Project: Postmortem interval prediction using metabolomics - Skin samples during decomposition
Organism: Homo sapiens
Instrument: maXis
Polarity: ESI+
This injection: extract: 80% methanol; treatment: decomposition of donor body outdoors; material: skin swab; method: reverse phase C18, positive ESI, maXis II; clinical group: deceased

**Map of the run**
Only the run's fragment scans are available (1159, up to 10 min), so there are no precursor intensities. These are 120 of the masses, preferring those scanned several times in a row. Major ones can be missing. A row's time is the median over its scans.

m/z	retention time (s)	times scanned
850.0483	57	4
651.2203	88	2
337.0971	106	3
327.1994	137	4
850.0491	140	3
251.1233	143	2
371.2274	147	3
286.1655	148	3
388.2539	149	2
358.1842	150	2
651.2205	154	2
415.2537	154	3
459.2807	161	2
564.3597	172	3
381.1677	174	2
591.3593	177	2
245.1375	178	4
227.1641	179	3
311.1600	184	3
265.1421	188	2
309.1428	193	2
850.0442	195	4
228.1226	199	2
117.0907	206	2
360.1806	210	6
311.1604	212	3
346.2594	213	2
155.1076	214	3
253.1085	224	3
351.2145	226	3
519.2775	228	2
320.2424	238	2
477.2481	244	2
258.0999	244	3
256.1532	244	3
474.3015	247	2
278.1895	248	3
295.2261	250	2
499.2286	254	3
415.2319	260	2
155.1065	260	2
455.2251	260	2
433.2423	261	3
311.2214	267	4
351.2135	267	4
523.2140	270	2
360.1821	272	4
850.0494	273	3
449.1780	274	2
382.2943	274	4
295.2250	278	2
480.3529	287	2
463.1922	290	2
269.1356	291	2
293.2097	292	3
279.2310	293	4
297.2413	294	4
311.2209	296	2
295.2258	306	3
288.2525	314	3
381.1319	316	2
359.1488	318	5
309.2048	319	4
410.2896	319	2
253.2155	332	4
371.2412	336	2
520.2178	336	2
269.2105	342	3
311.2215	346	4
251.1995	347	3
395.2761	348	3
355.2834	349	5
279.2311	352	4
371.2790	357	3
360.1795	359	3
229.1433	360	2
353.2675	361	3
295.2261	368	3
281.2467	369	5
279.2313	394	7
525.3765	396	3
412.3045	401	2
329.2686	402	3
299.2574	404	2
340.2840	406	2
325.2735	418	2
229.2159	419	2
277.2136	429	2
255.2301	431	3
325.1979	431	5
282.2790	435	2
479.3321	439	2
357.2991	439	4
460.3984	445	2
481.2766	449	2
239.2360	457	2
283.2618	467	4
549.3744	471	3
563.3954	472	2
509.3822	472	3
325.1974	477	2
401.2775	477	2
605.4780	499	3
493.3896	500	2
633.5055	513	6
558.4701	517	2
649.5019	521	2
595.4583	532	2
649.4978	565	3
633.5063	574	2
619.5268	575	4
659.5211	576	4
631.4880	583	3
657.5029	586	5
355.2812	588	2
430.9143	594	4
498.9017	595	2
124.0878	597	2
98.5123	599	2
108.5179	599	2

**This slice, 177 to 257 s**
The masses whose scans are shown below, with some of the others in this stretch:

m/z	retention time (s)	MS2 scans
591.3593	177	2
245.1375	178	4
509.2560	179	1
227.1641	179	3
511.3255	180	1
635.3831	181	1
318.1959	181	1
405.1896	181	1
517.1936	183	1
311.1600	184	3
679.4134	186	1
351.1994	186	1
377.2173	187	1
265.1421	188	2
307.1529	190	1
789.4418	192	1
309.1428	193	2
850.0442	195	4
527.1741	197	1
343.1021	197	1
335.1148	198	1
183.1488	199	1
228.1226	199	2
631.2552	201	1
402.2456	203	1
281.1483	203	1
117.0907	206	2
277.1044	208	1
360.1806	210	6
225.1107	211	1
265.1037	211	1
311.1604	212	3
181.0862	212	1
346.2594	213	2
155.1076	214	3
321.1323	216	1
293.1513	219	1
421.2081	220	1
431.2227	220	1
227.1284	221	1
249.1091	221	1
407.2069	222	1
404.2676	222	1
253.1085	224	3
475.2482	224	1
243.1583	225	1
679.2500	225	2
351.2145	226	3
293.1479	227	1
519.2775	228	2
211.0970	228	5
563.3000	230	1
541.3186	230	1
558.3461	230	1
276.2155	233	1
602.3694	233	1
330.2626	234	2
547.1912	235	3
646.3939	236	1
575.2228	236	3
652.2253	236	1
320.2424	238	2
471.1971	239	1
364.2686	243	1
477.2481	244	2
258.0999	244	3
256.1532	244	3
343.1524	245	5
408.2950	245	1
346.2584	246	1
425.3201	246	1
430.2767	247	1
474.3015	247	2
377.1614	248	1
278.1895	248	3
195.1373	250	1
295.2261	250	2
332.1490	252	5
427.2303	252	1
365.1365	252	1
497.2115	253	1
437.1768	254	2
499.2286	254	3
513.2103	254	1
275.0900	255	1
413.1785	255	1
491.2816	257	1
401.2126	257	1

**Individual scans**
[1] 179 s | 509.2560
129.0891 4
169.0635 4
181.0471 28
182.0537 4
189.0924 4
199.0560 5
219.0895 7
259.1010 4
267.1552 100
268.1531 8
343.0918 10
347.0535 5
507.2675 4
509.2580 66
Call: No confident match or formula.

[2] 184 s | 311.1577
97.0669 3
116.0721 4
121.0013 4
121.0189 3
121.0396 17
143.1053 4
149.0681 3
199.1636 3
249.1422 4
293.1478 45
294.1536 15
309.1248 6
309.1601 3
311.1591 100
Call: Mass differences fit H2O to 293.1478. By mass alone: 116.0721 C5H10NO2+.

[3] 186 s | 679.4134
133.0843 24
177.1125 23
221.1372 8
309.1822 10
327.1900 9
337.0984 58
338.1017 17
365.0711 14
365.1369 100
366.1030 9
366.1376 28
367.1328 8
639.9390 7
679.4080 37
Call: Ion formula probably C30H63O16+. A better scan would help confirm this.

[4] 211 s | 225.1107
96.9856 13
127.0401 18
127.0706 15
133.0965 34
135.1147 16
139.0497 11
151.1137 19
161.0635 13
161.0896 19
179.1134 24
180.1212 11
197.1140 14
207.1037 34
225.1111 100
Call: Ion formula C12H17O4+; adduct and structure open. A better scan would help confirm this. Much of the strong signal is not assigned to this ion.

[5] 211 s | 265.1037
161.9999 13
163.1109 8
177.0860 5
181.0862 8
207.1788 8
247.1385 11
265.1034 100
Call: Ion formula probably C12H18NaO5+. This ion alone may not settle the call.

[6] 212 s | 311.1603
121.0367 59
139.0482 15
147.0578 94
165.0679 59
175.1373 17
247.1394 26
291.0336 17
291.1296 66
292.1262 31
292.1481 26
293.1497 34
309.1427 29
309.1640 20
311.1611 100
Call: Mass differences fit H2O to 293.1497.

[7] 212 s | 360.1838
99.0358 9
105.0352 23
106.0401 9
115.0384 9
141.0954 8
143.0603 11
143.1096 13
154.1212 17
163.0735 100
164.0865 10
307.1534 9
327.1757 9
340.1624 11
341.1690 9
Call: Ion formula C20H26NO5+; adduct and structure open. A better scan would help confirm this. Much of the strong signal is not assigned to this ion.

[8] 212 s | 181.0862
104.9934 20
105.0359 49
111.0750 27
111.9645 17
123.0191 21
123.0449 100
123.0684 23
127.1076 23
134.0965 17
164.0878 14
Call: Ion formula C10H13O3+; adduct and structure open. A better scan would help confirm this. Much of the strong signal is not assigned to this ion.

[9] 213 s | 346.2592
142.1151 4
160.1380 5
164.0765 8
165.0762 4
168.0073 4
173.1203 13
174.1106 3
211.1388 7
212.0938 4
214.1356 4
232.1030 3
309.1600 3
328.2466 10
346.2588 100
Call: Ion formula probably C18H36NO5+. A better scan would help confirm this.

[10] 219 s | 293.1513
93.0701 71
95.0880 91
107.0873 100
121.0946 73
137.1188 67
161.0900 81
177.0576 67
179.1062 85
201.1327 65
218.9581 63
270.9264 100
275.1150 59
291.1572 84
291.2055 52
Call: By mass alone: 107.0873 C8H11+.

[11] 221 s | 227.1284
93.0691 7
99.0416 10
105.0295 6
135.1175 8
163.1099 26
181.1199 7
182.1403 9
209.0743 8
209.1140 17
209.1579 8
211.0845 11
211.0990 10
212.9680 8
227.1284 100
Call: Ion formula C12H19O4+; adduct and structure open. A better scan would help confirm this.

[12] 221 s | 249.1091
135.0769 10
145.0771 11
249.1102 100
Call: Ion formula probably C12H18NaO4+. This ion alone may not settle the call.

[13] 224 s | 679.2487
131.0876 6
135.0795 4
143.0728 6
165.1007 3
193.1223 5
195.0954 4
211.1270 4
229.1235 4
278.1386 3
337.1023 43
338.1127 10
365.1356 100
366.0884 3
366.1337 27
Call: Ion formula probably C35H35N8O5S+. A better scan would help confirm this.
Ranked candidates for C35H34N8O5S [M+H]+:
[C-]#[N+]C(=Cc1cc2c(s1)-c1ccc(N(C)CCOC(=O)NCc3ccc(COc4nc(N)nc5nc[nH]c45)cc3)cc1C2(C)C)C(=O)OC 18%
COC(=O)C(C#N)=Cc1cc2c(s1)-c1ccc(N(C)CCOC(=O)NCc3ccc(COc4nc(N)nc5nc[nH]c45)cc3)cc1C2(C)C 10%
none of these 72%
Annotated peaks:
135.0795: C9H11O+
131.0876: C7H15S+

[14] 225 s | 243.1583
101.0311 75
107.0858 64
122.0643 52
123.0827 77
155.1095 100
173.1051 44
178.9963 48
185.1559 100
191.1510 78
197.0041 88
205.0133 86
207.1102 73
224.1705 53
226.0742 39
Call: Ion formula probably C13H23O4+. A better scan would help confirm this. Much of the strong signal is not assigned to this ion.

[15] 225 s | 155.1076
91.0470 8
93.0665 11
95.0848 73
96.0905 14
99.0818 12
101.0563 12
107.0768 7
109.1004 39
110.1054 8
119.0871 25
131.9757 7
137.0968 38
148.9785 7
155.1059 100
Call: Likely formula C9H14O2 ([M+H]+, ion C9H15O2+).
Ranked candidates for C9H14O2 [M+H]+:
Octahydrocoumarin, trans-(-)-, O=C1CCC2CCCCC2O1 5%
3a-methyl-3,4,5,6,7,7a-hexahydro-1-benzofuran-2-one, CC12CCCCC1OC(=O)C2 4%
Levodione, CC1CC(=O)CC(C)(C)C1=O 3%
none of these 88%
Annotated peaks:
155.1059: C9H15O2+ (precursor)
137.0968: C9H13O+ (H2O lost)
119.0871: C9H11+ (2 H2O lost)
109.1004: C8H13+ (CH2O2 lost)
99.0818: C6H11O+ (C3H4O lost)
95.0848: C7H11+ (C2H4O2 lost)

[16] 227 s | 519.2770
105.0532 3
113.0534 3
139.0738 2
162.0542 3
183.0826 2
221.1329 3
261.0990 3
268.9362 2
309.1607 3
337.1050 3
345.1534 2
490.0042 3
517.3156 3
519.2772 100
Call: Ion formula probably C23H44NaO11+. This ion alone may not settle the call.

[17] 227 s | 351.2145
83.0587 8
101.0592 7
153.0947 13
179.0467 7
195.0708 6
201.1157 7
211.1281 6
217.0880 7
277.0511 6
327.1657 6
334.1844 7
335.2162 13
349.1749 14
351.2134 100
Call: Ion formula probably C20H31O5+. A better scan would help confirm this.

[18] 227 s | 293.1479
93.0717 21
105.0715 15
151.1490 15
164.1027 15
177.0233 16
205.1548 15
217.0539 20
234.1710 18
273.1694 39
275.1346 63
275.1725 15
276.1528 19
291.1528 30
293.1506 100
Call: By mass alone: 151.1490 C11H19+, 93.0717 C7H9+.

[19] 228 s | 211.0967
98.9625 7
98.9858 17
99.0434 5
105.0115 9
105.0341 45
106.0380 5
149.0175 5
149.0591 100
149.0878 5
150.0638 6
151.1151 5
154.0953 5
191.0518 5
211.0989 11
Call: [M+H]+ of C11H14O4, probably 2-(2-Hydroxyethoxy)ethyl benzoate, O=C(OCCOCCO)c1ccccc1. Class: Benzene and substituted derivatives. A better scan would help confirm this.
Ranked candidates for C11H14O4 [M+H]+:
2-(2-Hydroxyethoxy)ethyl benzoate, O=C(OCCOCCO)c1ccccc1 77%
none of these 23%
Annotated peaks:
211.0989: C11H15O4+ (precursor)
149.0591: C9H9O2+ (C2H6O2 lost)
105.0341: C7H5O+ benzoyl
99.0434: C5H7O2+

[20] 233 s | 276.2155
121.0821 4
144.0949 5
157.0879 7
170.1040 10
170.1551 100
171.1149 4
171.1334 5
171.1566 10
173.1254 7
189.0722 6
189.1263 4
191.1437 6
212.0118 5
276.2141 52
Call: [M+H]+ of C14H29NO4, probably N-[2-[2-(2-hydroxyethoxy)ethoxy]ethyl]octanamide, CCCCCCCC(=O)NCCOCCOCCO. Class: Carboxylic acids and derivatives. A better scan would help confirm this.
Ranked candidates for C14H29NO4 [M+H]+:
N-[2-[2-(2-hydroxyethoxy)ethoxy]ethyl]octanamide, CCCCCCCC(=O)NCCOCCOCCO 74%
none of these 26%
Annotated peaks:
276.2141: C14H30NO4+ (precursor)
191.1437: C13H19O+
170.1551: C10H20NO+

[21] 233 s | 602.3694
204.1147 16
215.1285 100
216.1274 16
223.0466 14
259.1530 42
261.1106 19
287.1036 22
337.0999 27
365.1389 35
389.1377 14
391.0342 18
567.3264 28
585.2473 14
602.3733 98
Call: Likely formula C27H52O13 ([M+NH4]+, ion C27H56NO13+). A better scan would help confirm this.
Ranked candidates for C27H52O13 [M+NH4]+:
O=C(O)CCCCCCCC(=O)OCCOCCOCCOCCOCCOCCOCCOCCOCCO (in silico) 16%
none of these 84%
Annotated peaks:
602.3733: C27H56NO13+ (precursor)
337.0999: C9H21O13+
261.1106: C15H17O4+
259.1530: C13H23O5+
223.0466: C7H11O8+
215.1285: C11H19O4+

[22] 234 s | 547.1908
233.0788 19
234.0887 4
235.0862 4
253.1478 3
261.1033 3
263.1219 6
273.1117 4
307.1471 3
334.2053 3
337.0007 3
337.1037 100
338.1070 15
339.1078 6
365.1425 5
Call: Formula candidates: C26H31N2O11+ 0.08.

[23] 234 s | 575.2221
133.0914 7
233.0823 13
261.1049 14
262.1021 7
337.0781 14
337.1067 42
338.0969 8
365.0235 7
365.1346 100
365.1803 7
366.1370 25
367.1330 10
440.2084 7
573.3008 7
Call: Likely formula C31H36O9 ([M+Na]+, ion C31H36NaO9+). A better scan would help confirm this.
Annotated peaks:
365.0235: C17H10NaO8+
233.0823: C13H13O4+

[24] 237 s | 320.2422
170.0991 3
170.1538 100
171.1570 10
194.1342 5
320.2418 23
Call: Tentatively N-[2-[2-[2-(2-hydroxyethoxy)ethoxy]ethoxy]ethyl]octanamide, CCCCCCCC(=O)NCCOCCOCCOCCO (C16H33NO5, [M+H]+). Class: Carboxylic acids and derivatives.
Ranked candidates for C16H33NO5 [M+H]+:
N-[2-[2-[2-(2-hydroxyethoxy)ethoxy]ethoxy]ethyl]octanamide, CCCCCCCC(=O)NCCOCCOCCOCCO 60%
none of these 40%
Annotated peaks:
320.2418: C16H34NO5+ (precursor)
170.1538: C10H20NO+

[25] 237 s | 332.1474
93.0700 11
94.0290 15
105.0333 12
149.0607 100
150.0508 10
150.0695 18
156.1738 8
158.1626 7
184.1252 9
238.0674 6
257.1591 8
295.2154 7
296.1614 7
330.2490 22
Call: Ion formula C18H22NO5+; adduct and structure open. A better scan would help confirm this.
Ranked candidates for C18H18O5 [M+NH4]+:
Diethylene glycol dibenzoate, O=C(OCCOCCOC(=O)c1ccccc1)c1ccccc1 11%
none of these 89%
Annotated peaks:
149.0607: C9H9O2+
105.0333: C7H5O+
94.0290: C5H4NO+
93.0700: C7H9+

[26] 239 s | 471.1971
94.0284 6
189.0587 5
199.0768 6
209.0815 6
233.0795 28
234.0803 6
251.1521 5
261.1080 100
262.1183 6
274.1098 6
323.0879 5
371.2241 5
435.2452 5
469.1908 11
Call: Likely formula C24H32O8 ([M+Na]+, ion C24H32NaO8+). A better scan would help confirm this.
Annotated peaks:
323.0879: C17H16NaO5+
261.1080: C13H18NaO4+
209.0815: C11H13O4+
199.0768: C13H11O2+

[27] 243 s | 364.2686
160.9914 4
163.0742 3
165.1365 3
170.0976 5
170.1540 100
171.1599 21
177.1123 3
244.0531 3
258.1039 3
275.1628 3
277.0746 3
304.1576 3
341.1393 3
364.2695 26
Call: Formula candidates: C18H38NO6+ 0.49.

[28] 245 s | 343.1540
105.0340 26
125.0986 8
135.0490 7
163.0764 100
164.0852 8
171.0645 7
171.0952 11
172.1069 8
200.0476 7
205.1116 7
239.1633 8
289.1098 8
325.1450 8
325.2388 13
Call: [M+H]+ of C20H22O5; probably Di(propylene glycol) dibenzoate, CC(COCC(C)OC(=O)c1ccccc1)OC(=O)c1ccccc1 or a near isomer.
Ranked candidates for C20H22O5 [M+H]+:
Di(propylene glycol) dibenzoate, CC(COCC(C)OC(=O)c1ccccc1)OC(=O)c1ccccc1 43%
2-(2-benzoyloxypropoxy)propyl benzoate, CC(COC(=O)c1ccccc1)OCC(C)OC(=O)c1ccccc1 6%
3-(3-benzoyloxypropoxy)propyl benzoate, O=C(OCCCOCCCOC(=O)c1ccccc1)c1ccccc1 5%
none of these 46%
Annotated peaks:
325.1450: C20H21O4+ (H2O lost)
289.1098: C16H17O5+ (C4H6 lost)
171.0645: C8H11O4+
163.0764: C10H11O2+
105.0340: C7H5O+

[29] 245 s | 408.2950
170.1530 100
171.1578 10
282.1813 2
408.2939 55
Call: Unassigned.

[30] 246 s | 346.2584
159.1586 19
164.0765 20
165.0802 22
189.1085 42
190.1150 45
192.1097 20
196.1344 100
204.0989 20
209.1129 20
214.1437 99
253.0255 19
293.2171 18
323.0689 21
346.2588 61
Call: Ion formula C18H36NO5+; adduct and structure open. A better scan would help confirm this. Much of the strong signal is not assigned to this ion.

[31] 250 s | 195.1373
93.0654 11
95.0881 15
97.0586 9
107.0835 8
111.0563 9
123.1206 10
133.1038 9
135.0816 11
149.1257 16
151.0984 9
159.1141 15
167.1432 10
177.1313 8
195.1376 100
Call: Likely formula C12H18O2 ([M+H]+, ion C12H19O2+).

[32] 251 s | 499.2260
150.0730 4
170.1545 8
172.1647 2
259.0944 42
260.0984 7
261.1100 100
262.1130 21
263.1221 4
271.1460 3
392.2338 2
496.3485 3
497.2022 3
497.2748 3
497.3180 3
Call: Ion formula probably C26H36NaO8+. A better scan would help confirm this.

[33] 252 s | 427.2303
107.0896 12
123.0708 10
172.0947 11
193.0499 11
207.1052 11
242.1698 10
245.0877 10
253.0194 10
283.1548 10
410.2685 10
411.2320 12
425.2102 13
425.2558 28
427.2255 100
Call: Ion formula C20H36NaO8+; adduct and structure open. This ion alone may not settle the call.

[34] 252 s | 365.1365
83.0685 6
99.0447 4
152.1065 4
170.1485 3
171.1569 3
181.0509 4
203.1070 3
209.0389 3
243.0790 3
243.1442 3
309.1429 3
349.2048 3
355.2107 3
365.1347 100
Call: Ion formula C20H22NaO5+; adduct and structure open. This ion alone may not settle the call.

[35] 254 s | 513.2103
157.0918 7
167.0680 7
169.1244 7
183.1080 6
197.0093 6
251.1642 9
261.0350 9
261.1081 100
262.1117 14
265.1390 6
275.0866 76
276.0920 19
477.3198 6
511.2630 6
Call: Likely formula C26H34O9 ([M+Na]+, ion C26H34NaO9+). A better scan would help confirm this.
Annotated peaks:
265.1390: C13H22NaO4+
261.1081: C13H18NaO4+
197.0093: C8H5O6+
167.0680: C7H12NaO3+

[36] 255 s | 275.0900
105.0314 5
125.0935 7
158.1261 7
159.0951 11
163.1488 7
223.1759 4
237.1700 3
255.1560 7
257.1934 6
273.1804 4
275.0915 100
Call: Ion formula C13H16NaO5+; adduct and structure open. This ion alone may not settle the call.

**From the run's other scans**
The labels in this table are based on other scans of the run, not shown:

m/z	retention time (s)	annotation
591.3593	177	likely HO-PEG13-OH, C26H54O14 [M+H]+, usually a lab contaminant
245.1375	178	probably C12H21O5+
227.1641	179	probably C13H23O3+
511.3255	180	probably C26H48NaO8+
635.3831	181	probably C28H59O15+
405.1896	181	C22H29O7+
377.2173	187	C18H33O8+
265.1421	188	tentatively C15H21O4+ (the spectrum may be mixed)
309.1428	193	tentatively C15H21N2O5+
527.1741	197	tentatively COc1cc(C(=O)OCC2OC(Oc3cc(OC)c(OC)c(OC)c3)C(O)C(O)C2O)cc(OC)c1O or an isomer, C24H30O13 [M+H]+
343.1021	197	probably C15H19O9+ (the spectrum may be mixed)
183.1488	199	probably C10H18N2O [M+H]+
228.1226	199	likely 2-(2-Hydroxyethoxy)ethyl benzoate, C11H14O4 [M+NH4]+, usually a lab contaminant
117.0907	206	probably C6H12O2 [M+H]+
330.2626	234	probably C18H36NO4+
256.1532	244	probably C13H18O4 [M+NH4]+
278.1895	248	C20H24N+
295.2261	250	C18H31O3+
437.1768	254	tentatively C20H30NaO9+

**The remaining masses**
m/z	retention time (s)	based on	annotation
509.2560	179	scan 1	no label
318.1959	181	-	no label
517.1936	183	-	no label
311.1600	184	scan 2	no label
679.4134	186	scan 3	tentatively C30H63O16+
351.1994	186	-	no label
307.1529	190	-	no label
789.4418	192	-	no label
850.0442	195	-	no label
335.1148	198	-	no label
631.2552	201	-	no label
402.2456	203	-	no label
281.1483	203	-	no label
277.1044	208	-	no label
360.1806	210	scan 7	probably C20H26NO5+ (the spectrum may be mixed)
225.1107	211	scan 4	probably C12H17O4+ (the spectrum may be mixed)
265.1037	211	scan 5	tentatively C12H18NaO5+
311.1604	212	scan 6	no label
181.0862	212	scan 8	probably C10H13O3+ (the spectrum may be mixed)
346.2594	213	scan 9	tentatively C18H36NO5+
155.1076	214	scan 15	probably C9H14O2 [M+H]+
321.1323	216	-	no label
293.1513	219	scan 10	no label
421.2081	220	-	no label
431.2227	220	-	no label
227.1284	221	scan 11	probably C12H19O4+
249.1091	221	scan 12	tentatively C12H18NaO4+
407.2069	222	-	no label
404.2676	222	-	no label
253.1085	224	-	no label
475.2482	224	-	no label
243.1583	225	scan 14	tentatively C13H23O4+ (the spectrum may be mixed)
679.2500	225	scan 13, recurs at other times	tentatively C35H35N8O5S+ (perhaps background, or a peak's tail)
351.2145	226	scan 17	tentatively C20H31O5+
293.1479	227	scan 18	no label
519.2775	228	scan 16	tentatively C23H44NaO11+
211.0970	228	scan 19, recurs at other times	likely 2-(2-Hydroxyethoxy)ethyl benzoate, C11H14O4 [M+H]+, usually a lab contaminant (perhaps background, or a peak's tail)
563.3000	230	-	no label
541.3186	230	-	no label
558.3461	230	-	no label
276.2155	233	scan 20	likely N-[2-[2-(2-hydroxyethoxy)ethoxy]ethyl]octanamide, C14H29NO4 [M+H]+
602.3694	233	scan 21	probably C27H52O13 [M+NH4]+
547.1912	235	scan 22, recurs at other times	no label (perhaps background, or a peak's tail)
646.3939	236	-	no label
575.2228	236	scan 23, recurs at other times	probably C31H36O9 [M+Na]+ (perhaps background, or a peak's tail)
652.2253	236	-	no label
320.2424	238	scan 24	tentatively N-[2-[2-[2-(2-hydroxyethoxy)ethoxy]ethoxy]ethyl]octanamide, C16H33NO5 [M+H]+, usually a lab contaminant
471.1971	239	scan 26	probably C24H32O8 [M+Na]+
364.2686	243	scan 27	no label
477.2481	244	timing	probably [2M+H]+ of the molecule that gives 256.1532 (C13H18O4)
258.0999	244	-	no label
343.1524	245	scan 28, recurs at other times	likely Di(propylene glycol) dibenzoate or an isomer, C20H22O5 [M+H]+, usually a lab contaminant (perhaps background, or a peak's tail)
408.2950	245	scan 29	no label
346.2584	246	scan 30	probably C18H36NO5+ (the spectrum may be mixed)
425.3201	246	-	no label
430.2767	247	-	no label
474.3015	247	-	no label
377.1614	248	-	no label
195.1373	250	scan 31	probably C12H18O2 [M+H]+
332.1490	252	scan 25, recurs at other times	probably C18H22NO5+ (perhaps background, or a peak's tail)
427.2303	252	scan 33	probably C20H36NaO8+
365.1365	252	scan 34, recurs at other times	probably C20H22NaO5+ (perhaps background, or a peak's tail)
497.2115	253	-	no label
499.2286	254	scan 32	tentatively C26H36NaO8+
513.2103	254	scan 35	probably C26H34O9 [M+Na]+
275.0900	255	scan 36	probably C13H16NaO5+
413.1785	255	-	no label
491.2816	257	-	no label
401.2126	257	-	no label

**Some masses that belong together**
- At 244 s, 2 masses probably come from one molecule, C13H18O4: 256.1532 [M+NH4]+ and 477.2481 [2M+H]+.